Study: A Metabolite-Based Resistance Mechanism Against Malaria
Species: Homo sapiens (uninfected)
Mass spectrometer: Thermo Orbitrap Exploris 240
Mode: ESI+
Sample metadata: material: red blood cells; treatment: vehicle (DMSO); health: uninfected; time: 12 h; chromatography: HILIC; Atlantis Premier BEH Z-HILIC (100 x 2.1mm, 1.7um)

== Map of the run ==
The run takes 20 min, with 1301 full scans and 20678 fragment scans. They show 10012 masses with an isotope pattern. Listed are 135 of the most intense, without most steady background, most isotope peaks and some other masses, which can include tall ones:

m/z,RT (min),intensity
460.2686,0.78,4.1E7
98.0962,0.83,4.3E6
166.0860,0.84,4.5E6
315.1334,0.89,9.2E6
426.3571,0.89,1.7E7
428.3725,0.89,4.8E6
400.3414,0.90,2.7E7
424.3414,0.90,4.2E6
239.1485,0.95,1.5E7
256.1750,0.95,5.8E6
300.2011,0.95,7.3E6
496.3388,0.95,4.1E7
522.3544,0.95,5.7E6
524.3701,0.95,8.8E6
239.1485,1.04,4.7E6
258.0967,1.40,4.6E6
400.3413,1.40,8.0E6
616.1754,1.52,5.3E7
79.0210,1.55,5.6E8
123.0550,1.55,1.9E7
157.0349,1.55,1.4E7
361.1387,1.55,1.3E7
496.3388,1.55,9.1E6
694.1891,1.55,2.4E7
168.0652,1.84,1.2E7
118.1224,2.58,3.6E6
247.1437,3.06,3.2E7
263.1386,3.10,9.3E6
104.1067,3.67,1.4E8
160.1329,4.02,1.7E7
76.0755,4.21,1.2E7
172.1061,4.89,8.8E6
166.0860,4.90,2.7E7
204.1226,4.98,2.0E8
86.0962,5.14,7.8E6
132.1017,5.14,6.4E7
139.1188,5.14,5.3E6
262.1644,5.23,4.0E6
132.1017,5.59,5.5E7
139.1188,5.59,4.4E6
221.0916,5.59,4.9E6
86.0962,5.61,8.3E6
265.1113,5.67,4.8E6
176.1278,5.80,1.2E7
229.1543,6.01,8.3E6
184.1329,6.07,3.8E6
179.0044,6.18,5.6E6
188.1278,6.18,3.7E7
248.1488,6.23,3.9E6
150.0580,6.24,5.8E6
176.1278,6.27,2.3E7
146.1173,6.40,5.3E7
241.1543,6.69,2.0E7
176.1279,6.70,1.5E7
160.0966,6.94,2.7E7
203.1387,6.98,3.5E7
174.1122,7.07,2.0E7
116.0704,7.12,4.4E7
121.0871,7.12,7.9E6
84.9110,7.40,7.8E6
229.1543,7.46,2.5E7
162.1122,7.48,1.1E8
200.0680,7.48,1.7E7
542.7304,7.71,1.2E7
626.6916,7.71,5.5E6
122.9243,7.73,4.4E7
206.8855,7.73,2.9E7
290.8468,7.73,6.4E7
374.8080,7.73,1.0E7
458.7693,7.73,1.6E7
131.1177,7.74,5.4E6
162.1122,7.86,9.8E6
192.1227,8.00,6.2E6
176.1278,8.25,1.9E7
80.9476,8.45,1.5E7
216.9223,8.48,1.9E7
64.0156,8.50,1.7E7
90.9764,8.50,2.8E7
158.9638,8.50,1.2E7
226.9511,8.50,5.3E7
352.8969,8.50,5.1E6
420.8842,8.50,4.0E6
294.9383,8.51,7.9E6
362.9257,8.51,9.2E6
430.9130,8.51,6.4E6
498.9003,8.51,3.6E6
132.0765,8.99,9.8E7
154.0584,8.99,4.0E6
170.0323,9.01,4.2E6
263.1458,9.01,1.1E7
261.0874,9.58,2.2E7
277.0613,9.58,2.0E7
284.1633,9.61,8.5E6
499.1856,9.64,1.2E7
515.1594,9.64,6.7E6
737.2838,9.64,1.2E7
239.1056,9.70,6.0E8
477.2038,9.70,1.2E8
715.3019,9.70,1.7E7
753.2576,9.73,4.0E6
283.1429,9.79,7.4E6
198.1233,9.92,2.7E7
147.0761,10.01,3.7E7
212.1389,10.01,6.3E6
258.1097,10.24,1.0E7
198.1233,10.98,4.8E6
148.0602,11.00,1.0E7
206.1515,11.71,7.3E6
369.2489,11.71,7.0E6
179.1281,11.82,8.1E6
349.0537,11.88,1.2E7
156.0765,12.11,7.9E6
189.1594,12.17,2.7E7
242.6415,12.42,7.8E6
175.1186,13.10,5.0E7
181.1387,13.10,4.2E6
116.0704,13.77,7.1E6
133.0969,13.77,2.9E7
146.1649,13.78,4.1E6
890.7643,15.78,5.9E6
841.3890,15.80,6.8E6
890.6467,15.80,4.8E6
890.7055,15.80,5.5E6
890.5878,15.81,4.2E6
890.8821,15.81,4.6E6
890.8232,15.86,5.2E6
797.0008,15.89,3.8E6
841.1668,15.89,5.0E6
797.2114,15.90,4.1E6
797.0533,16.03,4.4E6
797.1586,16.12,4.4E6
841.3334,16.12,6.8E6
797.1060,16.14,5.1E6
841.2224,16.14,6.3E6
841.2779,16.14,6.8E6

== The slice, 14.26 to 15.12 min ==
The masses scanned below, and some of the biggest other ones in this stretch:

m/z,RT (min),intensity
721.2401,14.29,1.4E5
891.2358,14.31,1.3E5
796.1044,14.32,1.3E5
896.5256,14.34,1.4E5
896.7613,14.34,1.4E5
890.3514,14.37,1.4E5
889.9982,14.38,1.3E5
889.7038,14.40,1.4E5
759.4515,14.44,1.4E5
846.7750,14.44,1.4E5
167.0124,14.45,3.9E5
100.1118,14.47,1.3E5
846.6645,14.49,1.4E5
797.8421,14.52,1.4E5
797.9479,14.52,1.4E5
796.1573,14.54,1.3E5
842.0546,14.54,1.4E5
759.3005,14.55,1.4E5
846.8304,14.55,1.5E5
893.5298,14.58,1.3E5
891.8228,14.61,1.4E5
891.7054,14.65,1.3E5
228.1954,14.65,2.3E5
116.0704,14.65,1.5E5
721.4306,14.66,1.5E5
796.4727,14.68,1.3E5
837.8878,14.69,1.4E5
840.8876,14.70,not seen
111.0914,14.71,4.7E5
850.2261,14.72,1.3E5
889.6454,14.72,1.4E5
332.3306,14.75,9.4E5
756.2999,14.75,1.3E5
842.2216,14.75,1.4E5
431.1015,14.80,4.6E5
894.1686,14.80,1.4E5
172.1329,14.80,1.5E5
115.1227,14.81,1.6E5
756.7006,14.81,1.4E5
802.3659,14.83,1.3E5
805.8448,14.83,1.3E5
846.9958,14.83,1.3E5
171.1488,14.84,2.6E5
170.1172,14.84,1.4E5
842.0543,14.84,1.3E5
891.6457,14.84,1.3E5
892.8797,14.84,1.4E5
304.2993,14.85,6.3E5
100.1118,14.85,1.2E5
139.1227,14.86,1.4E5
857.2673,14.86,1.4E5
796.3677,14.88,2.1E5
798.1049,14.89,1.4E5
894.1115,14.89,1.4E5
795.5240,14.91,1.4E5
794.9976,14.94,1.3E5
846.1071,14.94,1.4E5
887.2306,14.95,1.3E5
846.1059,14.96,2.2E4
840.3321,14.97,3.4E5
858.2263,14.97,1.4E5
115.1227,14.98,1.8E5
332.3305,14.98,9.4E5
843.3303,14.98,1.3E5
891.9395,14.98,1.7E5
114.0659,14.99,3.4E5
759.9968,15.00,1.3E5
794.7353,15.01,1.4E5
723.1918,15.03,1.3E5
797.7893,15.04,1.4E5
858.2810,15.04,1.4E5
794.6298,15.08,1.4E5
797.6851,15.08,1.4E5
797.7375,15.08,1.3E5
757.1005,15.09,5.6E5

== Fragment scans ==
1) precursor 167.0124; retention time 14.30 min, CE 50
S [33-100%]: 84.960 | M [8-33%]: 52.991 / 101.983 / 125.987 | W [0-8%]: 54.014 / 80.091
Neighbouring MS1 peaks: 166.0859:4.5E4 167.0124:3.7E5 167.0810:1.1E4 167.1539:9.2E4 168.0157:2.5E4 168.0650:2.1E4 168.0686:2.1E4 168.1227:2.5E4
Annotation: Likely inorganic or metal-containing ion.

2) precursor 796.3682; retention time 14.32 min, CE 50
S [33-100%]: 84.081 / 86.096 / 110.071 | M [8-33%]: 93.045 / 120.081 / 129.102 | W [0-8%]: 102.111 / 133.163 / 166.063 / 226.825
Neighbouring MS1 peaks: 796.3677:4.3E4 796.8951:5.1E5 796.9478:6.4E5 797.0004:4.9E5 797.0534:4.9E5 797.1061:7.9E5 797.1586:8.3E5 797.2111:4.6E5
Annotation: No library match. No confident formula. Small ions: 129.102 C6H13N2O+, 120.081 C8H10N+, 110.071 C5H8N3+, 93.045 C5H5N2+, 86.096 C5H12N+, 84.081 C5H10N+. Commonly read as 120.081 (phenylalanine immonium), 110.071 (histidine immonium), 86.096 (leucine or isoleucine immonium), though other structures fit. The spectrum may be mixed.

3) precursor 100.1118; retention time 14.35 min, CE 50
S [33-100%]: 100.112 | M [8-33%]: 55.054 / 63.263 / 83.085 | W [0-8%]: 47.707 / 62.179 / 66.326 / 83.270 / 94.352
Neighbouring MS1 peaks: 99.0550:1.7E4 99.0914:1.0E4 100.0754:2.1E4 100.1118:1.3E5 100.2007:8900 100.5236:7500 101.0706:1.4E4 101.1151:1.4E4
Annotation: Composition C6H14N+; not identified further. The spectrum may be mixed.

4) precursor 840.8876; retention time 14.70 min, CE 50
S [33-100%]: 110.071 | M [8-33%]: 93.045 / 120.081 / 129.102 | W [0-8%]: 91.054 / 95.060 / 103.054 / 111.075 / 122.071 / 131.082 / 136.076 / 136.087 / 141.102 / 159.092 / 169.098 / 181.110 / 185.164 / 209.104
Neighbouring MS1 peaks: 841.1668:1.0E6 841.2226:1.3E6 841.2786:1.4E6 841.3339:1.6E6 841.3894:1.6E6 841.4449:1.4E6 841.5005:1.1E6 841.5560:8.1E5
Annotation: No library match. No confident formula. Small ions: 141.102 C7H13N2O+, 136.076 C8H10NO+, 129.102 C6H13N2O+, 120.081 C8H10N+, 110.071 C5H8N3+, 93.045 C5H5N2+. Commonly read as 120.081 (phenylalanine immonium), 110.071 (histidine immonium), though other structures fit.

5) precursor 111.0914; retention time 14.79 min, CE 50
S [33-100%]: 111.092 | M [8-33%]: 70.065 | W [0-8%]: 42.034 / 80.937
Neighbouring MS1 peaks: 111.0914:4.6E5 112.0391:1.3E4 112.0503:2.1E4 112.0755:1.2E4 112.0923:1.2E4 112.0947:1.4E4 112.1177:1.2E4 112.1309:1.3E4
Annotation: Composition C6H11N2+; not identified further.
Assigned peaks:
- m/z 111.092 precursor
- m/z 70.065 C4H8N+ loss of C2H3N
- m/z 42.034 C2H4N+ loss of C4H7N

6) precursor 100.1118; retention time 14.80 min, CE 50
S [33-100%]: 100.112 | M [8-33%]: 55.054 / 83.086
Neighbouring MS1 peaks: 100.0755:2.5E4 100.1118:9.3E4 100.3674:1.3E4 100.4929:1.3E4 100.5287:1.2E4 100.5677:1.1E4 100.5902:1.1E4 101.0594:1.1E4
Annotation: Composition C6H14N+; not identified further.
Assigned peaks:
- m/z 100.112 precursor
- m/z 83.086 C6H11+ loss of NH3
- m/z 55.054 C4H7+ loss of C2H7N

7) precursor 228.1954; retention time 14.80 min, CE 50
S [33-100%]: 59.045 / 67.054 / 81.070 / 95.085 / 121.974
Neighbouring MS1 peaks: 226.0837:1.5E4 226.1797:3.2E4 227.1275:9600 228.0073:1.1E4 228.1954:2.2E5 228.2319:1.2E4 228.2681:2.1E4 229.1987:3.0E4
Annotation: Composition C13H26NO2+; not identified further.
Assigned peaks:
- m/z 95.085 C7H11+ loss of C6H15NO2
- m/z 81.070 C6H9+ loss of C7H17NO2
- m/z 67.054 C5H7+ loss of C8H19NO2

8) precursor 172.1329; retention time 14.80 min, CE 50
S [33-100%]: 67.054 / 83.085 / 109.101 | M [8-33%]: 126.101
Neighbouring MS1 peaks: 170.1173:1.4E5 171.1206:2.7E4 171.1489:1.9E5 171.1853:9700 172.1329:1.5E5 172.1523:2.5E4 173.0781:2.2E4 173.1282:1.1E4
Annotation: Composition C9H18NO2+; not identified further.
Assigned peaks:
- m/z 109.101 C8H13+ loss of CH5NO2
- m/z 83.085 C6H11+ loss of C3H7NO2
- m/z 67.054 C5H7+ loss of C4H11NO2

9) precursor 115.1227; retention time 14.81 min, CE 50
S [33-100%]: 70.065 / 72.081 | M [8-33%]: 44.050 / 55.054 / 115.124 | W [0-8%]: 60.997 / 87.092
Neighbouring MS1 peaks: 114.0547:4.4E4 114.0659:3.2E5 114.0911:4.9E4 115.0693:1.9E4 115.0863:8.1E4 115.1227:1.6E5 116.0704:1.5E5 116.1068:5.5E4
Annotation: Ion C6H15N2+, likely [M+H]+ of C6H14N2; structure open.
Possible structures for C6H14N2 [M+H]+ (probability):
- 2,4,5-trimethylimidazolidine, CC1NC(C)C(C)N1 0.05
- 2-methyl-1,3-diazepane, CC1NCCCCN1 0.04
- N'-ethenylbutane-1,4-diamine, C=CNCCCCN 0.04
- 2-(aziridin-1-yl)-2-methylpropan-1-amine, CC(C)(CN)N1CC1 0.03
- something else 0.84
Assigned peaks:
- m/z 115.124 precursor
- m/z 87.092 C4H11N2+ loss of C2H4
- m/z 72.081 C4H10N+ loss of C2H5N
- m/z 70.065 C4H8N+ loss of C2H7N
- m/z 55.054 C4H7+ loss of C2H8N2
- m/z 44.050 C2H6N+ loss of C4H9N

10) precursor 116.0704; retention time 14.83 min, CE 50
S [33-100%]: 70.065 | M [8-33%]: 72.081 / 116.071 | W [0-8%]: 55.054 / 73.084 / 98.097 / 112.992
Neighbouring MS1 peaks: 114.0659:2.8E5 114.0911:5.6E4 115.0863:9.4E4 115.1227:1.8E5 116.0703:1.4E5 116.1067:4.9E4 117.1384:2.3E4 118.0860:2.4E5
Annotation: Proline, O=C(O)C1CCCN1; C5H9NO2, [M+H]+. No standard was run. Likely class: Carboxylic acids and derivatives.
Possible structures for C5H9NO2 [M+H]+ (probability):
- Proline, O=C(O)C1CCCN1 0.95
- something else 0.05
Assigned peaks:
- m/z 116.071 precursor
- m/z 72.081 C4H10N+ loss of CO2
- m/z 70.065 C4H8N+ pyrrolinium (proline/pyrrolidine immonium)
- m/z 55.054 C4H7+ loss of CH3NO2

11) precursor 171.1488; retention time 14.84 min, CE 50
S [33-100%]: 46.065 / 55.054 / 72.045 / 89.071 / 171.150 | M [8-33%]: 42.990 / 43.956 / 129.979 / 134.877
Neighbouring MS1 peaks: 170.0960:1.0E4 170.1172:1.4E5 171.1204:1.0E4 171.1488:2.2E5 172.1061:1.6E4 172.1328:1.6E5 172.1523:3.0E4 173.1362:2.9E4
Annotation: Ion C9H19N2O+, likely [M+H]+ of C9H18N2O; structure open. Likely class: Organic carbonic acids and derivatives.
Possible structures for C9H18N2O [M+H]+ (probability):
- 3-Cyclohexyl-1,1-dimethylurea, CN(C)C(=O)NC1CCCCC1 0.30
- something else 0.70
Assigned peaks:
- m/z 171.150 precursor
- m/z 89.071 C3H9N2O+ loss of C6H10
- m/z 72.045 C3H6NO+ loss of C6H13N
- m/z 55.054 C4H7+ loss of C5H12N2O
- m/z 46.065 C2H8N+ loss of C7H11NO

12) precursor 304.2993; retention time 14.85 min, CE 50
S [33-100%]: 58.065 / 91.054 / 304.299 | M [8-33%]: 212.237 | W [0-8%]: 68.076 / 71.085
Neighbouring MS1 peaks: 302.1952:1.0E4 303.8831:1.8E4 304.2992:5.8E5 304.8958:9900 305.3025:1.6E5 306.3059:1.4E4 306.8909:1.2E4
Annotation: Composition C21H38N+; not identified further. Likely class: Benzene and substituted derivatives.
Assigned peaks:
- m/z 304.299 precursor
- m/z 212.237 C14H30N+ loss of C7H8
- m/z 91.054 C7H7+
- m/z 71.085 C5H11+
- m/z 58.065 C3H8N+

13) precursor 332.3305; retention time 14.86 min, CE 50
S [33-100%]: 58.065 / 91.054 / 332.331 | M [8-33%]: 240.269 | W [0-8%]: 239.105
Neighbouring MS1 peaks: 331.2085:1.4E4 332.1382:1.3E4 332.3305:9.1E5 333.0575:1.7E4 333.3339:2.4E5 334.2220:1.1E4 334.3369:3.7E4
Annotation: [M]+ of C23H42N: Benzyl-dimethyl-tetradecylammonium, CCCCCCCCCCCCCC[N+](C)(C)Cc1ccccc1, or an isomer much like it. Likely class: Benzene and substituted derivatives.
Assigned peaks:
- m/z 332.331 precursor
- m/z 240.269 C16H34N+ loss of C7H8
- m/z 91.054 C7H7+
- m/z 58.065 C3H8N+

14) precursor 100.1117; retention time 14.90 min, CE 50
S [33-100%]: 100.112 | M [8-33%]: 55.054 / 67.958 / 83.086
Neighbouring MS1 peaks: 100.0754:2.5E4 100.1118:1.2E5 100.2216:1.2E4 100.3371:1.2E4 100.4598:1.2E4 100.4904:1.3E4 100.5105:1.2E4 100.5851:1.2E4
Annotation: Composition C6H14N+; not identified further.
Assigned peaks:
- m/z 100.112 precursor
- m/z 83.086 C6H11+ loss of NH3
- m/z 55.054 C4H7+ loss of C2H7N

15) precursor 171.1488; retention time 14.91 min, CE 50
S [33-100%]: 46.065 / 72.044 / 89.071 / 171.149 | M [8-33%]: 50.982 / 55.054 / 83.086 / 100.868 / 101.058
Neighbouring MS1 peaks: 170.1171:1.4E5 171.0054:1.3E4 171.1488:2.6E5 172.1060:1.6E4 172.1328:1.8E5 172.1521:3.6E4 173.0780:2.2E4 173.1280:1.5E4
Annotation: 3-Cyclohexyl-1,1-dimethylurea, CN(C)C(=O)NC1CCCCC1; C9H18N2O, [M+H]+. No standard was run. Likely class: Organic carbonic acids and derivatives.
Possible structures for C9H18N2O [M+H]+ (probability):
- 3-Cyclohexyl-1,1-dimethylurea, CN(C)C(=O)NC1CCCCC1 0.91
- something else 0.09
Assigned peaks:
- m/z 171.149 precursor
- m/z 89.071 C3H9N2O+ loss of C6H10
- m/z 83.086 C6H11+ (piece *C1CCCCC1)
- m/z 72.044 C3H6NO+ loss of C6H13N
- m/z 55.054 C4H7+ loss of C5H12N2O
- m/z 46.065 C2H8N+ loss of C7H11NO

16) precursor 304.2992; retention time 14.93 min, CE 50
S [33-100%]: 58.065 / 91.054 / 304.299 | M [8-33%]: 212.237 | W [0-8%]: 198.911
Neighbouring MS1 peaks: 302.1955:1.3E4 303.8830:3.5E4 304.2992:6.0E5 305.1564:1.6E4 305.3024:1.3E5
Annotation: [M]+ of C21H38N: Benzododecinium, CCCCCCCCCCCC[N+](C)(C)Cc1ccccc1, or an isomer much like it. Likely class: Benzene and substituted derivatives.
Assigned peaks:
- m/z 304.299 precursor
- m/z 212.237 C14H30N+ loss of C7H8
- m/z 91.054 C7H7+
- m/z 58.065 C3H8N+

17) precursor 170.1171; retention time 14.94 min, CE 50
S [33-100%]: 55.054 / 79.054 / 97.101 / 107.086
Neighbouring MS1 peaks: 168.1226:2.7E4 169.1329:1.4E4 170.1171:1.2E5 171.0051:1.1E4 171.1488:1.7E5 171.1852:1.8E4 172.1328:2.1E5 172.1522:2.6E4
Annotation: Composition C9H16NO2+; not identified further.
Assigned peaks:
- m/z 107.086 C8H11+ loss of CH5NO2
- m/z 97.101 C7H13+ loss of C2H3NO2
- m/z 79.054 C6H7+ loss of C3H9NO2
- m/z 55.054 C4H7+ loss of C5H9NO2

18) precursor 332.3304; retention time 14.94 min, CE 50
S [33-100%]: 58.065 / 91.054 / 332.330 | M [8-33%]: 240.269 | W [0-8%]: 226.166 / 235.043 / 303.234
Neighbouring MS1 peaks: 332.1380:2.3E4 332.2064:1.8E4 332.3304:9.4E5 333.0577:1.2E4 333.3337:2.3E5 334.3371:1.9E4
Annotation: Composition C23H42N+; not identified further. Likely class: Benzene and substituted derivatives.
Assigned peaks:
- m/z 332.330 precursor
- m/z 240.269 C16H34N+ loss of C7H8
- m/z 91.054 C7H7+
- m/z 58.065 C3H8N+

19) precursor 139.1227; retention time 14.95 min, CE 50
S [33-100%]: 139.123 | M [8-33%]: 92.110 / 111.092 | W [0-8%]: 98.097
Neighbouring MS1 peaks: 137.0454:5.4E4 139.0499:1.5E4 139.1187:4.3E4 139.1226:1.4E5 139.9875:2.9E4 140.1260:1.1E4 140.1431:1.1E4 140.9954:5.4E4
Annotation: Composition C8H15N2+; not identified further.
Assigned peaks:
- m/z 139.123 precursor
- m/z 111.092 C6H11N2+ loss of C2H4
- m/z 98.097 C6H12N+ loss of C2H3N

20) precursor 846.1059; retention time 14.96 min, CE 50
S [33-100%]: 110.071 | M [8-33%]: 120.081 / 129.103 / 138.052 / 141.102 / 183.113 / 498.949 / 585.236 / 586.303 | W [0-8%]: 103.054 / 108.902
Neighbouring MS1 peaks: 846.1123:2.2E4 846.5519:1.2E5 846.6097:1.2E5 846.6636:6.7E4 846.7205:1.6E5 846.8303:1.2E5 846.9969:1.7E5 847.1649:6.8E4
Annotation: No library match. No confident formula. Small ions: 141.102 C7H13N2O+, 120.081 C8H10N+, 110.071 C5H8N3+, 103.054 C8H7+. Commonly read as 120.081 (phenylalanine immonium), 110.071 (histidine immonium), though other structures fit. The spectrum may be mixed.

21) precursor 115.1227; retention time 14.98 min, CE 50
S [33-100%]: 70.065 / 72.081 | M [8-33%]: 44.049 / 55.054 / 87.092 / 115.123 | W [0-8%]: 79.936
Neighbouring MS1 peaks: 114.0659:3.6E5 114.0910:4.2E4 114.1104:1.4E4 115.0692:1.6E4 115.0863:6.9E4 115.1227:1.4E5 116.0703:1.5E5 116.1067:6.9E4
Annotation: Ion C6H15N2+, likely [M+H]+ of C6H14N2; structure open.
Possible structures for C6H14N2 [M+H]+ (probability):
- 2,4,5-trimethylimidazolidine, CC1NC(C)C(C)N1 0.05
- 2-methyl-1,3-diazepane, CC1NCCCCN1 0.04
- N'-ethenylbutane-1,4-diamine, C=CNCCCCN 0.04
- 2-(aziridin-1-yl)-2-methylpropan-1-amine, CC(C)(CN)N1CC1 0.03
- something else 0.84
Assigned peaks:
- m/z 115.123 precursor
- m/z 87.092 C4H11N2+ loss of C2H4
- m/z 72.081 C4H10N+ loss of C2H5N
- m/z 70.065 C4H8N+ loss of C2H7N
- m/z 55.054 C4H7+ loss of C2H8N2
- m/z 44.049 C2H6N+ loss of C4H9N

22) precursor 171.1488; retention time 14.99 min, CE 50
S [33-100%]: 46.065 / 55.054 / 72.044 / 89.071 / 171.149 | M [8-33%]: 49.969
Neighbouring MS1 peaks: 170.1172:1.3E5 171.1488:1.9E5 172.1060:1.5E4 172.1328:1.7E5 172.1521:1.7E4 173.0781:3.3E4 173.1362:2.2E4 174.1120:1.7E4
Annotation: Ion C9H19N2O+, likely [M+H]+ of C9H18N2O; structure open.
Possible structures for C9H18N2O [M+H]+ (probability):
- 3-Cyclohexyl-1,1-dimethylurea, CN(C)C(=O)NC1CCCCC1 0.31
- something else 0.69
Assigned peaks:
- m/z 171.149 precursor
- m/z 89.071 C3H9N2O+ loss of C6H10
- m/z 72.044 C3H6NO+ loss of C6H13N
- m/z 55.054 C4H7+ loss of C5H12N2O
- m/z 46.065 C2H8N+ loss of C7H11NO

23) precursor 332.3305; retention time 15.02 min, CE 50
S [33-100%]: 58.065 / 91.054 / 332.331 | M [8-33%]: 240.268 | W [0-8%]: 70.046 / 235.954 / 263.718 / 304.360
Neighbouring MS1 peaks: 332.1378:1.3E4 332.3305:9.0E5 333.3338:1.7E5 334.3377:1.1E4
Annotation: Composition C23H42N+; not identified further. Likely class: Benzene and substituted derivatives.
Assigned peaks:
- m/z 332.331 precursor
- m/z 240.268 C16H34N+ loss of C7H8
- m/z 91.054 C7H7+
- m/z 58.065 C3H8N+

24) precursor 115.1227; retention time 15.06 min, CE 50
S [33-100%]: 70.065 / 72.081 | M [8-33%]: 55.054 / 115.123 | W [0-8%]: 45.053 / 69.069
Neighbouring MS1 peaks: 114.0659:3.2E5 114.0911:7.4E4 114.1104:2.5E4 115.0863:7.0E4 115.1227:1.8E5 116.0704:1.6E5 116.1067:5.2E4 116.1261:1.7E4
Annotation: Ion C6H15N2+, likely [M+H]+ of C6H14N2; structure open.
Possible structures for C6H14N2 [M+H]+ (probability):
- 2,4,5-trimethylimidazolidine, CC1NC(C)C(C)N1 0.05
- 2-methyl-1,3-diazepane, CC1NCCCCN1 0.04
- N'-ethenylbutane-1,4-diamine, C=CNCCCCN 0.04
- 2-(aziridin-1-yl)-2-methylpropan-1-amine, CC(C)(CN)N1CC1 0.03
- something else 0.84
Assigned peaks:
- m/z 115.123 precursor
- m/z 72.081 C4H10N+ loss of C2H5N
- m/z 70.065 C4H8N+ loss of C2H7N
- m/z 55.054 C4H7+ loss of C2H8N2

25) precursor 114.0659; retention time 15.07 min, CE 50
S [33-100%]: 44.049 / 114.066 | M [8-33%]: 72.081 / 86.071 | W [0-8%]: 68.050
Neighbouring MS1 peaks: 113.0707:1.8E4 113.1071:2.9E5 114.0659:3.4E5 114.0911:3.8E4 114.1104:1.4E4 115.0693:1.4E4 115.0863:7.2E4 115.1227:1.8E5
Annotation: Likely Creatinine, CN1CC(=O)NC1=N (C4H7N3O, [M+H]+). Likely class: Carboxylic acids and derivatives.
Possible structures for C4H7N3O [M+H]+ (probability):
- Creatinine, CN1CC(=O)NC1=N 0.86
- something else 0.14
Assigned peaks:
- m/z 114.066 precursor
- m/z 86.071 C3H8N3+ loss of CO
- m/z 44.049 C2H6N+ loss of C2H2N2O

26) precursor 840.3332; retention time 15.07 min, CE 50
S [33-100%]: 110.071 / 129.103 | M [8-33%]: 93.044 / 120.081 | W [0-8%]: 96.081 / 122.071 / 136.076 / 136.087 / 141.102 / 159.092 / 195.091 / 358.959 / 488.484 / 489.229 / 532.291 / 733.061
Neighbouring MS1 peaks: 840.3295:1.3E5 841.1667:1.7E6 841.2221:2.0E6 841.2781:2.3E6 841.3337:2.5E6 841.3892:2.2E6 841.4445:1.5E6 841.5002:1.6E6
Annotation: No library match. No confident formula. Small ions: 141.102 C7H13N2O+, 136.076 C8H10NO+, 129.103 C6H13N2O+, 122.071 C6H8N3+, 120.081 C8H10N+, 110.071 C5H8N3+, 93.044 C5H5N2+. Commonly read as 120.081 (phenylalanine immonium), 110.071 (histidine immonium), though other structures fit. The spectrum may be mixed.

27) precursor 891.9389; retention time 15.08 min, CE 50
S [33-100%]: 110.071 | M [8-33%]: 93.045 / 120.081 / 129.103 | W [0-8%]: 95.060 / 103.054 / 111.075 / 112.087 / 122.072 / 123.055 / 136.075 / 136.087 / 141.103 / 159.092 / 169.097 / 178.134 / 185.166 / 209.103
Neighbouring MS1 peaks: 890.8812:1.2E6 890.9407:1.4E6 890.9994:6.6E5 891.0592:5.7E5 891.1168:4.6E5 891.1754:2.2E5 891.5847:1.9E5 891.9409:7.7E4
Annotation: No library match. No confident formula. Small ions: 169.097 C8H13N2O2+, 136.075 C8H10NO+, 129.103 C6H13N2O+, 120.081 C8H10N+, 110.071 C5H8N3+, 95.060 C5H7N2+, 93.045 C5H5N2+. Commonly read as 120.081 (phenylalanine immonium), 110.071 (histidine immonium), though other structures fit. The spectrum may be mixed.

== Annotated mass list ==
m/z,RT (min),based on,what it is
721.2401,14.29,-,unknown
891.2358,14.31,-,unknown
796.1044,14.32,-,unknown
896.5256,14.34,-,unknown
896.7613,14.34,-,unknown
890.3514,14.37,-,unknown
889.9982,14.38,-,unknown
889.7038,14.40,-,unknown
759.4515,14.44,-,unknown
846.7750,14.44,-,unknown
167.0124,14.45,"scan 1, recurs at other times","probably an inorganic or metal-containing ion (perhaps background, or a peak's tail)"
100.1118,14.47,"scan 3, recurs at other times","probably C6H14N+ (the spectrum may be mixed) (perhaps background, or a peak's tail)"
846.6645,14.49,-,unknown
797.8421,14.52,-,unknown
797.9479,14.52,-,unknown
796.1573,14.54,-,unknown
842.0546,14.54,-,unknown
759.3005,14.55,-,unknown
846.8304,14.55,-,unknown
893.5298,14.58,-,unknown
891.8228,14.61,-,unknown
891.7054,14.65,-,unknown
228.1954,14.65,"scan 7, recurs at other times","C13H26NO2+ (perhaps background, or a peak's tail)"
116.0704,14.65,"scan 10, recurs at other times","Proline, C5H9NO2 [M+H]+ (perhaps background, or a peak's tail)"
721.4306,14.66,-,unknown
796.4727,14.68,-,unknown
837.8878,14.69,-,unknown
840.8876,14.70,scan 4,unknown
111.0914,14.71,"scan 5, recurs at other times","C6H11N2+ (perhaps background, or a peak's tail)"
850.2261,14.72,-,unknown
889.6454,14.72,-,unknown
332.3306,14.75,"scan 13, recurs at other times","Benzyl-dimethyl-tetradecylammonium or an isomer, C23H42N [M]+, usually a lab contaminant (perhaps background, or a peak's tail)"
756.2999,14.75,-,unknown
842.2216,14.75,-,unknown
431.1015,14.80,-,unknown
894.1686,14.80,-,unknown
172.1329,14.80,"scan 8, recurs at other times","C9H18NO2+ (perhaps background, or a peak's tail)"
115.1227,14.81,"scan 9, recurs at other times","probably C6H14N2 [M+H]+ (perhaps background, or a peak's tail)"
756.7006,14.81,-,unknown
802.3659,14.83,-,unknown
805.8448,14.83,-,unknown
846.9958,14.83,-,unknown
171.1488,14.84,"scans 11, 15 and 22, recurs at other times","3-Cyclohexyl-1,1-dimethylurea, C9H18N2O [M+H]+ (perhaps background, or a peak's tail)"
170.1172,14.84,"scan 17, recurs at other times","C9H16NO2+ (perhaps background, or a peak's tail)"
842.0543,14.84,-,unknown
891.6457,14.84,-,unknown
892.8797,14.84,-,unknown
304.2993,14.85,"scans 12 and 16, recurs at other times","Benzododecinium or an isomer, C21H38N [M]+, usually a lab contaminant (perhaps background, or a peak's tail)"
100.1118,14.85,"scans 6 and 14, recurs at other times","C6H14N+ (perhaps background, or a peak's tail)"
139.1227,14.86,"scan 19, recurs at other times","C8H15N2+ (perhaps background, or a peak's tail)"
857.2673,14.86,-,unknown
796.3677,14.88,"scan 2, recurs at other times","unknown (perhaps background, or a peak's tail)"
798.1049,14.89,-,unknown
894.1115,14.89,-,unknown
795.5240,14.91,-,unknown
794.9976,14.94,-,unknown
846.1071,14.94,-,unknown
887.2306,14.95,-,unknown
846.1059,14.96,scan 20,unknown
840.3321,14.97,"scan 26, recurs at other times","unknown (perhaps background, or a peak's tail)"
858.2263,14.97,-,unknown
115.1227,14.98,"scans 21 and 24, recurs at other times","probably C6H14N2 [M+H]+ (perhaps background, or a peak's tail)"
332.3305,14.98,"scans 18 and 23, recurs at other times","C23H42N+ (perhaps background, or a peak's tail)"
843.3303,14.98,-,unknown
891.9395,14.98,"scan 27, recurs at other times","unknown (perhaps background, or a peak's tail)"
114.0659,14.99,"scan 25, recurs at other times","likely Creatinine, C4H7N3O [M+H]+ (perhaps background, or a peak's tail)"
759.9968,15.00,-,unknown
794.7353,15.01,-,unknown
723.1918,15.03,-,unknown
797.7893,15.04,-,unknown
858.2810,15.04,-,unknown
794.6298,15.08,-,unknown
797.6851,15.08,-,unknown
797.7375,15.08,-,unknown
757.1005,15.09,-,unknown